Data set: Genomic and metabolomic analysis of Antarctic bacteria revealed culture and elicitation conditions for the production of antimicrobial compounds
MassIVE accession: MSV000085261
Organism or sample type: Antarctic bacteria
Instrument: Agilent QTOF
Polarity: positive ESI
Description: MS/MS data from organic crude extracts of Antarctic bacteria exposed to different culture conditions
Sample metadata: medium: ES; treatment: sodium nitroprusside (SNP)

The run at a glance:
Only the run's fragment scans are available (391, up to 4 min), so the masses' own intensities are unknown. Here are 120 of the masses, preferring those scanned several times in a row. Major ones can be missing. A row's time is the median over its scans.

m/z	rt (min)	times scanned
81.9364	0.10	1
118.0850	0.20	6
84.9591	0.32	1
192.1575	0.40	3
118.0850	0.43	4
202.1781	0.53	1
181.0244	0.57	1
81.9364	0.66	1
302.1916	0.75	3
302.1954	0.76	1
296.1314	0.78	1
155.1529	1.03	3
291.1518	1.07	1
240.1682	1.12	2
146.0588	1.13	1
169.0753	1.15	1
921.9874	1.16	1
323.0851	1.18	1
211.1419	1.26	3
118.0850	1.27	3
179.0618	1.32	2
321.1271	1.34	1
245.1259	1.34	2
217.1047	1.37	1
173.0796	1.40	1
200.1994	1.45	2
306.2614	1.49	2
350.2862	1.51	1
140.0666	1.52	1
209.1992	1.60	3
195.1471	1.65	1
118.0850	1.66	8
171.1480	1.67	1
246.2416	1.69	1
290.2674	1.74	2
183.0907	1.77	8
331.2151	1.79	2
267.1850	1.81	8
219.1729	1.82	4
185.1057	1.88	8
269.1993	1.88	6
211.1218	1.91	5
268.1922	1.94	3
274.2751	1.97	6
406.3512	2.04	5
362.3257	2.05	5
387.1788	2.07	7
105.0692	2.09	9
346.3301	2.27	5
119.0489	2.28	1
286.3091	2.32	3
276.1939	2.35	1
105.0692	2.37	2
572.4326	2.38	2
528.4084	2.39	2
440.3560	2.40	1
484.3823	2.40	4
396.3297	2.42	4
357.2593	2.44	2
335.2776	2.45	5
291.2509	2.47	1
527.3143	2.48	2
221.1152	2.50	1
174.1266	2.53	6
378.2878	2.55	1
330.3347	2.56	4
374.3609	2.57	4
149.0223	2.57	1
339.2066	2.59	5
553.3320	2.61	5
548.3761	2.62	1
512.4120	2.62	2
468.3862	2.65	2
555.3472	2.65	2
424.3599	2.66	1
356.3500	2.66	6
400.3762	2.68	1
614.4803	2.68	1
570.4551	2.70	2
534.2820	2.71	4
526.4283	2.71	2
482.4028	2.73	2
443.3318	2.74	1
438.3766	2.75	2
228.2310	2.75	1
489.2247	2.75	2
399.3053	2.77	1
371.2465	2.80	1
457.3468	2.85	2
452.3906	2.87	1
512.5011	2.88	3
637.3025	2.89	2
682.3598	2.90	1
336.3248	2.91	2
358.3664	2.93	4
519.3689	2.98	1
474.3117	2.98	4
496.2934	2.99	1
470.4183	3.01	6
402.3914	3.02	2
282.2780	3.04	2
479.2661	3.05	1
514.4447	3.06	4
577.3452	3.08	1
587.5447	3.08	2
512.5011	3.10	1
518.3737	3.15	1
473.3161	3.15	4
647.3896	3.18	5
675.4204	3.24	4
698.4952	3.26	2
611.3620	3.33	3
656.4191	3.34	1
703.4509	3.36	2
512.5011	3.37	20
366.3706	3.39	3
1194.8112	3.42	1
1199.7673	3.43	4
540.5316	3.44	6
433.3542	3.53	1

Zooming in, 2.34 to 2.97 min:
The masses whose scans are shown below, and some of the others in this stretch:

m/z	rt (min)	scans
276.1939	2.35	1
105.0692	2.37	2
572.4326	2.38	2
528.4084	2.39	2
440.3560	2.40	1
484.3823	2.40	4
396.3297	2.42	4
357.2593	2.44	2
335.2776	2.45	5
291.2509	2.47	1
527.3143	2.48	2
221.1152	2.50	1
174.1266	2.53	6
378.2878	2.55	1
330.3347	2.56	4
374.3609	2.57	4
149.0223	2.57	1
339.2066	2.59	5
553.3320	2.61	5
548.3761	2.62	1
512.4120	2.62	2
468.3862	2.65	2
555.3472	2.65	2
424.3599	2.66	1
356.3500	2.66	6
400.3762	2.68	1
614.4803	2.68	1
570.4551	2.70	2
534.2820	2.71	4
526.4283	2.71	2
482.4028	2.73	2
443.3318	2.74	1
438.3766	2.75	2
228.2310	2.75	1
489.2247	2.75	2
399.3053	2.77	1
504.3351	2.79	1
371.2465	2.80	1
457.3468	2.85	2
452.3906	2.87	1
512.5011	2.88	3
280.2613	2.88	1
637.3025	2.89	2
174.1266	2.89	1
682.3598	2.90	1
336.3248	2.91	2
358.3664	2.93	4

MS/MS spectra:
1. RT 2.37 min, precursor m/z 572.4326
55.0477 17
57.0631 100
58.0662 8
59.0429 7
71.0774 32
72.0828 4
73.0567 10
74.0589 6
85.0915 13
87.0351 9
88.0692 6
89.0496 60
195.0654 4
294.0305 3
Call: Ion formula C28H62NO10+; adduct and structure open. A better scan would help confirm this. Much of the strong signal is not assigned to this ion.

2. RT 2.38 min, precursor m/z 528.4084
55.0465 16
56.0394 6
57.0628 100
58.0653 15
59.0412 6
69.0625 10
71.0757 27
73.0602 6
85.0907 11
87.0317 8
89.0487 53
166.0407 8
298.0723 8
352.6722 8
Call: Best ion formula, uncertain: C26H58NO9+. A better scan would help confirm this. Much of the strong signal is not assigned to this ion.

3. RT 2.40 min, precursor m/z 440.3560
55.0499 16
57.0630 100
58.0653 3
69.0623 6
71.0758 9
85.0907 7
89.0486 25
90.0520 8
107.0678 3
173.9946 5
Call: Best ion formula, uncertain: C22H50NO7+. A better scan would help confirm this. Much of the strong signal is not assigned to this ion.

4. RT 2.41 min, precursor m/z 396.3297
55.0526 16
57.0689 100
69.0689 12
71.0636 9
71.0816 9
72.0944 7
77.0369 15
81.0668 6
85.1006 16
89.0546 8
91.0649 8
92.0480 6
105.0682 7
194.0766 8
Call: Best ion formula, uncertain: C20H46NO6+.
Annotated peaks: 55.0526: C4H7+; 57.0689: C4H9+; 69.0689: C5H9+; 77.0369: C6H5+; 85.1006: C6H13+; 105.0682: C8H9+
Ranked candidates for C20H42O6 [M+NH4]+: 38% 2-[2-[2-[2-(2-decoxyethoxy)ethoxy]ethoxy]ethoxy]ethanol, CCCCCCCCCCOCCOCCOCCOCCOCCO; 5% 2-[2-[12-[2-(2-hydroxyethoxy)ethoxy]dodecoxy]ethoxy]ethanol, OCCOCCOCCCCCCCCCCCCOCCOCCO; 57% none of these

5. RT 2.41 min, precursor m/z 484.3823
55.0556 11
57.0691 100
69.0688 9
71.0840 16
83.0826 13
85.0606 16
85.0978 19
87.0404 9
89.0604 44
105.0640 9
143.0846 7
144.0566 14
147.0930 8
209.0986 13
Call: Best ion formula, uncertain: C24H54NO8+.
Annotated peaks: 55.0556: C4H7+; 57.0691: C4H9+; 69.0688: C5H9+; 71.0840: C5H11+; 89.0604: C4H9O2+; 143.0846: C11H11+
Ranked candidates for C24H50O8 [M+NH4]+: 38% CCCCCCCCCCOCCOCCOCCOCCOCCOCCOCCO; 62% none of these

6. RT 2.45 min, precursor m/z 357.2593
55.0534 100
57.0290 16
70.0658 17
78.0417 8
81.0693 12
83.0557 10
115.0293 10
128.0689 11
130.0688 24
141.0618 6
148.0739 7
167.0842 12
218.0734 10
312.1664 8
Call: By mass alone: 70.0658 C4H8N+, 55.0534 C4H7+. Formula: undetermined. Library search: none.

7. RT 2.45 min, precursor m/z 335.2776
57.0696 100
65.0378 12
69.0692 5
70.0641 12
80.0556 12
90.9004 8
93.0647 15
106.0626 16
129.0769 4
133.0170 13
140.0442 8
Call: By mass alone: 70.0641 C4H8N+, 57.0696 C4H9+. Formula: undetermined. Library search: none.

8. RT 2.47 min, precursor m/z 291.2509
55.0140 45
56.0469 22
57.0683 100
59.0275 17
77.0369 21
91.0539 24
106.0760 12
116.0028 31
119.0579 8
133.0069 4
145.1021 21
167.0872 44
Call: Best ion formula, uncertain: C16H35O4+. A better scan would help confirm this.

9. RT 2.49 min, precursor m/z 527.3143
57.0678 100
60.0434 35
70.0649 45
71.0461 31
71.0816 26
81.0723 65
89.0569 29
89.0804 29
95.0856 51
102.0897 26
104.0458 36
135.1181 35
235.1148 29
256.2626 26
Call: By mass alone: 95.0856 C7H11+, 70.0649 C4H8N+, 60.0434 C2H6NO+. Formula: undetermined. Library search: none.

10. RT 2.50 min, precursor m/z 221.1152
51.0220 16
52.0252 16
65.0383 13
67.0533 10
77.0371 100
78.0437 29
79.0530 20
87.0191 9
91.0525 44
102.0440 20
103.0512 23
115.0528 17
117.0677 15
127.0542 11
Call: Likely formula C13H16O3 ([M+H]+, ion C13H17O3+).
Annotated peaks: 51.0220: C4H3+; 65.0383: C5H5+; 67.0533: C5H7+; 77.0371: C6H5+; 79.0530: C6H7+; 91.0525: C7H7+; 115.0528: C9H7+; 127.0542: C10H7+

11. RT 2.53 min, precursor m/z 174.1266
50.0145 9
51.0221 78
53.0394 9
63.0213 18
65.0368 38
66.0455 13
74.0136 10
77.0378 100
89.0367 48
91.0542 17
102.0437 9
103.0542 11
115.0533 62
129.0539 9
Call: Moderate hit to 2,2,4-Trimethyl-1,2-dihydroquinoline, CC1=CC(C)(C)Nc2ccccc21; C12H15N as [M+H]+. The formula is firmer than the structure.
Annotated peaks: 51.0221: C4H3+; 53.0394: C4H5+; 63.0213: C5H3+; 65.0368: C5H5+; 77.0378: C6H5+; 89.0367: C7H5+; 91.0542: C7H7+; 103.0542: C8H7+; 115.0533: C9H7+

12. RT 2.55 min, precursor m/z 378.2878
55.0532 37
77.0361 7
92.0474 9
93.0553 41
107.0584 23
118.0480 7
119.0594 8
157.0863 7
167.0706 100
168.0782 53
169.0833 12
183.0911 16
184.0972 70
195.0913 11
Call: By mass alone: 118.0480 C4H8NO3+, 55.0532 C4H7+. Formula: undetermined. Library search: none.

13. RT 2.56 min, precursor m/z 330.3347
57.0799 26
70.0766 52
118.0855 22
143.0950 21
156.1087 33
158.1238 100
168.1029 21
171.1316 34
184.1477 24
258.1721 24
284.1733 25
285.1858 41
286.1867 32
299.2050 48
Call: Best ion formula, uncertain: C20H44NO2+. Much of the strong signal is not assigned to this ion.

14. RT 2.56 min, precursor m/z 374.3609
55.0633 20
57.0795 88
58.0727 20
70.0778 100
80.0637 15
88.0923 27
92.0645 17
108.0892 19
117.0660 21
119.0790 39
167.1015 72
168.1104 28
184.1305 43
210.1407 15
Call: Best ion formula, uncertain: C22H48NO3+. Another ion of the same compound would help confirm this. Much of the strong signal is not assigned to this ion.

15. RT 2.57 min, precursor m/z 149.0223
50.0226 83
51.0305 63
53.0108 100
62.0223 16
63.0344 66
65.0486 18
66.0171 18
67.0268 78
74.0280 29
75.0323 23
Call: Best ion formula, uncertain: C8H5O3+. Much of the strong signal is not assigned to this ion.

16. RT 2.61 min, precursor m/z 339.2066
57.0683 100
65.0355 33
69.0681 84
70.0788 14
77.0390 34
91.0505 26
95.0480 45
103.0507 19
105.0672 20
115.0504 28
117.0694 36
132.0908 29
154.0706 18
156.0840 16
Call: Best ion formula, uncertain: C21H27N2O2+. A better scan would help confirm this.
Annotated peaks: 57.0683: C4H9+; 69.0681: C5H9+; 77.0390: C6H5+; 91.0505: C2H7N2O2+; 95.0480: C6H7O+; 103.0507: C3H7N2O2+; 115.0504: C4H7N2O2+; 117.0694: C9H9+

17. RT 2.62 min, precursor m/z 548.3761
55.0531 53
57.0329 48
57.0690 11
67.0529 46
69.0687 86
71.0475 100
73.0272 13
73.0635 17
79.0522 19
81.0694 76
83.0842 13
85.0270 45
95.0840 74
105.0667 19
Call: Likely formula C28H50O9 ([M+NH4]+, ion C28H54NO9+).
Annotated peaks: 55.0531: C4H7+; 57.0329: C3H5O+; 57.0690: C4H9+; 67.0529: C5H7+; 69.0687: C5H9+; 71.0475: C4H7O+; 73.0272: C3H5O2+; 73.0635: C4H9O+; 81.0694: C6H9+; 83.0842: C6H11+; 85.0270: C4H5O2+; 95.0840: C7H11+

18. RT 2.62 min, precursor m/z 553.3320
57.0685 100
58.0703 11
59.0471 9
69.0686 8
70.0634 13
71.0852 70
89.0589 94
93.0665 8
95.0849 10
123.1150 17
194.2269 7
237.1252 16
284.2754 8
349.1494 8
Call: Comes out with scan 17, and the two masses fit one molecule, C28H50O9, as [M+NH4]+ there and [M+Na]+ here. From this scan alone: By mass alone: 89.0589 C4H9O2+, 71.0852 C5H11+, 70.0634 C4H8N+, 69.0686 C5H9+, 57.0685 C4H9+. Formula: undetermined. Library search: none.

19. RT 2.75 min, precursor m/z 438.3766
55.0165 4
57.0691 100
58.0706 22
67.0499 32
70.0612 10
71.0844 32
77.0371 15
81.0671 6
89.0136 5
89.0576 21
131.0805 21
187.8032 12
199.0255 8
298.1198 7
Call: Likely formula C23H48O6 ([M+NH4]+, ion C23H52NO6+). A better scan would help confirm this.
Annotated peaks: 55.0165: C3H3O+; 57.0691: C4H9+; 71.0844: C5H11+; 77.0371: C6H5+
Ranked candidates for C23H48O6 [M+NH4]+: 21% 2-[2-[2-[2-(2-tridecoxyethoxy)ethoxy]ethoxy]ethoxy]ethanol, CCCCCCCCCCCCCOCCOCCOCCOCCOCCO; 79% none of these

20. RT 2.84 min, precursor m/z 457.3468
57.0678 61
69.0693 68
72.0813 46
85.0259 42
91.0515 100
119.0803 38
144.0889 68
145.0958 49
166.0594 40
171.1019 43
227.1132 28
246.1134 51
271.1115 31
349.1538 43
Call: By mass alone: 145.0958 C6H13N2O2+, 72.0813 C4H10N+, 69.0693 C5H9+. Formula: undetermined. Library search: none.

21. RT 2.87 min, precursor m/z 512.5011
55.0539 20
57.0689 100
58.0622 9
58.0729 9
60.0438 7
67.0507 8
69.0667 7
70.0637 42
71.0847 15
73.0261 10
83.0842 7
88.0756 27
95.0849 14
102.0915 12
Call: Candidate ion formulas, none certain: C32H66NO3+, score 0.78. Under C32H66NO3+: fragments: 102.0915 C5H12NO+, 95.0849 C7H11+, 88.0756 C4H10NO+, 83.0842 C6H11+, 71.0847 C5H11+, 70.0637 C4H8N+, 60.0438 C2H6NO+, 57.0689 C4H9+, 55.0539 C4H7+. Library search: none.

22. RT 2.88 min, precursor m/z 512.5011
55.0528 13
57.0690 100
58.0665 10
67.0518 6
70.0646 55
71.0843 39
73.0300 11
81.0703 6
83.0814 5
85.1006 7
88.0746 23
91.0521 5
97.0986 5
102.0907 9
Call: Candidate ion formulas, none certain: C32H66NO3+, score 0.82. Under C32H66NO3+: assigned product ions: 102.0907 C5H12NO+, 88.0746 C4H10NO+, 85.1006 C6H13+, 81.0703 C6H9+, 71.0843 C5H11+, 70.0646 C4H8N+, 58.0665 C3H8N+, 57.0690 C4H9+, 55.0528 C4H7+. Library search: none.

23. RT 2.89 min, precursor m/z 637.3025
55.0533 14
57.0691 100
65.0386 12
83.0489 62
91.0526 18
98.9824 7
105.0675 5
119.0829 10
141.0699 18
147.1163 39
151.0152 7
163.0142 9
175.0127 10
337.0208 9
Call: Formula C23H46N6O13 ([M+Na]+), rings plus double bonds: 4. No structure assigned.
Annotated peaks: 55.0533: C4H7+; 57.0691: C4H9+; 65.0386: C5H5+; 83.0489: C5H7O+; 141.0699: C11H9+; 147.1163: C11H15+

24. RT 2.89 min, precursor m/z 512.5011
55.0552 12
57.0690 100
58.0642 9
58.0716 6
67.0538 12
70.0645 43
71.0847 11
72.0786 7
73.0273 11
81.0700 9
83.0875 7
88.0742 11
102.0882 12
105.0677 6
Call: Candidate ion formulas, none certain: C32H66NO3+, score 0.76. Under C32H66NO3+: peaks explained: 88.0742 C4H10NO+, 81.0700 C6H9+, 73.0273 C3H5O2+, 71.0847 C5H11+, 70.0645 C4H8N+, 67.0538 C5H7+, 58.0642 C3H8N+, 57.0690 C4H9+, 55.0552 C4H7+. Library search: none.

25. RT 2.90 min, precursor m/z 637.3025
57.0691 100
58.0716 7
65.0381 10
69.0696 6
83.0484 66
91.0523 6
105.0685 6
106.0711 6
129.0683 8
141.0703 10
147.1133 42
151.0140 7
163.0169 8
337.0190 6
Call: By mass alone: 69.0696 C5H9+, 57.0691 C4H9+. Formula: undetermined. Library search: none.

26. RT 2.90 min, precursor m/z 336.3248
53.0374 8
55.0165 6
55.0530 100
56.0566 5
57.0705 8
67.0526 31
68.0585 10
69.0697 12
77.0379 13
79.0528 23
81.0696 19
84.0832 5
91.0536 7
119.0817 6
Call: Ion formula C22H42NO+; adduct and structure open.
Annotated peaks: 53.0374: C4H5+; 55.0165: C3H3O+; 55.0530: C4H7+; 57.0705: C4H9+; 67.0526: C5H7+; 69.0697: C5H9+; 77.0379: C6H5+; 79.0528: C6H7+; 81.0696: C6H9+; 91.0536: C7H7+

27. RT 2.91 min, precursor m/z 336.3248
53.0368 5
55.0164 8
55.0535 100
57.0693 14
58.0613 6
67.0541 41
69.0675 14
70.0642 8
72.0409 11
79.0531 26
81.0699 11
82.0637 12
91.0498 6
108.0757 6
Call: Tentatively the lipid FA 22:2 amide (C22H41NO, [M+H]+).
Annotated peaks: 53.0368: C4H5+; 55.0164: C3H3O+; 55.0535: C4H7+; 57.0693: C4H9+; 67.0541: C5H7+; 70.0642: C4H8N+; 79.0531: C6H7+; 81.0699: C6H9+; 82.0637: C5H8N+

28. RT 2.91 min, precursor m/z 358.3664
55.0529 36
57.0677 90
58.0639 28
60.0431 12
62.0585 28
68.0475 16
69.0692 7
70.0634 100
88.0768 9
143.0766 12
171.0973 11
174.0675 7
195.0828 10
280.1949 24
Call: Tentatively Stearyldiethanolamine, CCCCCCCCCCCCCCCCCCN(CCO)CCO or a related isomer (C22H47NO2, [M+H]+).
Annotated peaks: 55.0529: C4H7+; 58.0639: C3H8N+; 60.0431: C2H6NO+; 62.0585: C2H8NO+; 69.0692: C5H9+; 70.0634: C4H8N+; 88.0768: C4H10NO+

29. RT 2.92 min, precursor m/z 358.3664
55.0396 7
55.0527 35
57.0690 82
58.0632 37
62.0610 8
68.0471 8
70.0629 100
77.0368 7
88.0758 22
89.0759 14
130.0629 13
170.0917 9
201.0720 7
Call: Ion formula C22H48NO2+; adduct and structure open. A better scan would help confirm this. Much of the strong signal is not assigned to this ion.

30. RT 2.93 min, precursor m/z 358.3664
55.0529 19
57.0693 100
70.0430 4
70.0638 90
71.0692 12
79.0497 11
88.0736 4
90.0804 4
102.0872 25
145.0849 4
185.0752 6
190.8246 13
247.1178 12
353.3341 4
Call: Likely formula C22H47NO2 ([M+H]+, ion C22H48NO2+). A better scan would help confirm this.
Annotated peaks: 55.0529: C4H7+; 57.0693: C4H9+; 70.0638: C4H8N+

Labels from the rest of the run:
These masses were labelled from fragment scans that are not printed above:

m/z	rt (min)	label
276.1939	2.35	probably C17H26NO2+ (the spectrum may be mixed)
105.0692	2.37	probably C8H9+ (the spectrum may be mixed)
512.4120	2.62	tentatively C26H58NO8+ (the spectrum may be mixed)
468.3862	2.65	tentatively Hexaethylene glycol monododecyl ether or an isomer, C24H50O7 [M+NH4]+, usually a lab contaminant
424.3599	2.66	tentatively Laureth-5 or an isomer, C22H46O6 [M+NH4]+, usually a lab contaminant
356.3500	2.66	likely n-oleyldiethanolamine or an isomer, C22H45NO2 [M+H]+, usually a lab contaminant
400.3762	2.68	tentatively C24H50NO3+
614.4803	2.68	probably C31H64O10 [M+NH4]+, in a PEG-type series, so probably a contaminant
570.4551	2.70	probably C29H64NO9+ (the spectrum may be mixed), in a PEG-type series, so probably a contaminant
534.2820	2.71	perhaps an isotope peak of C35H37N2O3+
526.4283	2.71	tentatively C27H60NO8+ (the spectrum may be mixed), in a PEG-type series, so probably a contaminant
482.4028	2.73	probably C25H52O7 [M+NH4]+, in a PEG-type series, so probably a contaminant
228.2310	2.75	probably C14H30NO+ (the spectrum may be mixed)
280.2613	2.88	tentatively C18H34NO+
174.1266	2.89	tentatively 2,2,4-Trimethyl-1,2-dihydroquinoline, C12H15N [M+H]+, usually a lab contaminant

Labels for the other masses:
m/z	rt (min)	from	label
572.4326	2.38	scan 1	probably C28H62NO10+ (the spectrum may be mixed), in a PEG-type series, so probably a contaminant
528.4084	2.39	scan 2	tentatively C26H58NO9+ (the spectrum may be mixed), in a PEG-type series, so probably a contaminant
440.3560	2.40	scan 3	tentatively C22H50NO7+ (the spectrum may be mixed), in a PEG-type series, so probably a contaminant
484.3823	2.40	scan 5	tentatively C24H54NO8+, in a PEG-type series, so probably a contaminant
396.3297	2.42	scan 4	tentatively C20H46NO6+, in a PEG-type series, so probably a contaminant
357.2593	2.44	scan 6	unknown
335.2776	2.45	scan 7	unknown
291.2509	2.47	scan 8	tentatively C16H35O4+
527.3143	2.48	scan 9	unknown
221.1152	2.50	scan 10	probably C13H16O3 [M+H]+
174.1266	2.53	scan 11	tentatively 2,2,4-Trimethyl-1,2-dihydroquinoline or an isomer, C12H15N [M+H]+, usually a lab contaminant
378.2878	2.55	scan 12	unknown
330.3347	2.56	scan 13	tentatively C20H44NO2+ (the spectrum may be mixed)
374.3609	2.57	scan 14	tentatively C22H48NO3+ (the spectrum may be mixed)
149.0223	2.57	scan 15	tentatively C8H5O3+ (the spectrum may be mixed)
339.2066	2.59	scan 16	tentatively C21H27N2O2+
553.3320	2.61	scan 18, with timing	probably [M+Na]+ of the molecule that gives 548.3761 (C28H50O9)
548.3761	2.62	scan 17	probably C28H50O9 [M+NH4]+
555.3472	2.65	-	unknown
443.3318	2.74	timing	probably [M+Na]+ of the molecule that gives 438.3766 (C23H48O6), in a PEG-type series, so probably a contaminant
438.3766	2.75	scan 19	probably C23H48O6 [M+NH4]+, in a PEG-type series, so probably a contaminant
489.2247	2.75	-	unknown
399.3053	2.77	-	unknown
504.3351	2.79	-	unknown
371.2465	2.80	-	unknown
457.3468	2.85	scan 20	unknown
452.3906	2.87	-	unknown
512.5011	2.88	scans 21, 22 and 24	unknown
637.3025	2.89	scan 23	probably C23H46N6O13 [M+Na]+
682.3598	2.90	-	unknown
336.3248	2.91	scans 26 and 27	tentatively FA 22:2 amide, C22H41NO [M+H]+, usually a lab contaminant
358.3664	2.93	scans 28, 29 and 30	tentatively Stearyldiethanolamine or an isomer, C22H47NO2 [M+H]+, usually a lab contaminant

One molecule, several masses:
- At 2.62 min, 2 masses probably come from one molecule, C28H50O9: 548.3761 [M+NH4]+ and 553.3320 [M+Na]+.
- At 2.75 min, 2 masses probably come from one molecule, C23H48O6, in a PEG-type series, so probably a contaminant: 438.3766 [M+NH4]+ and 443.3318 [M+Na]+.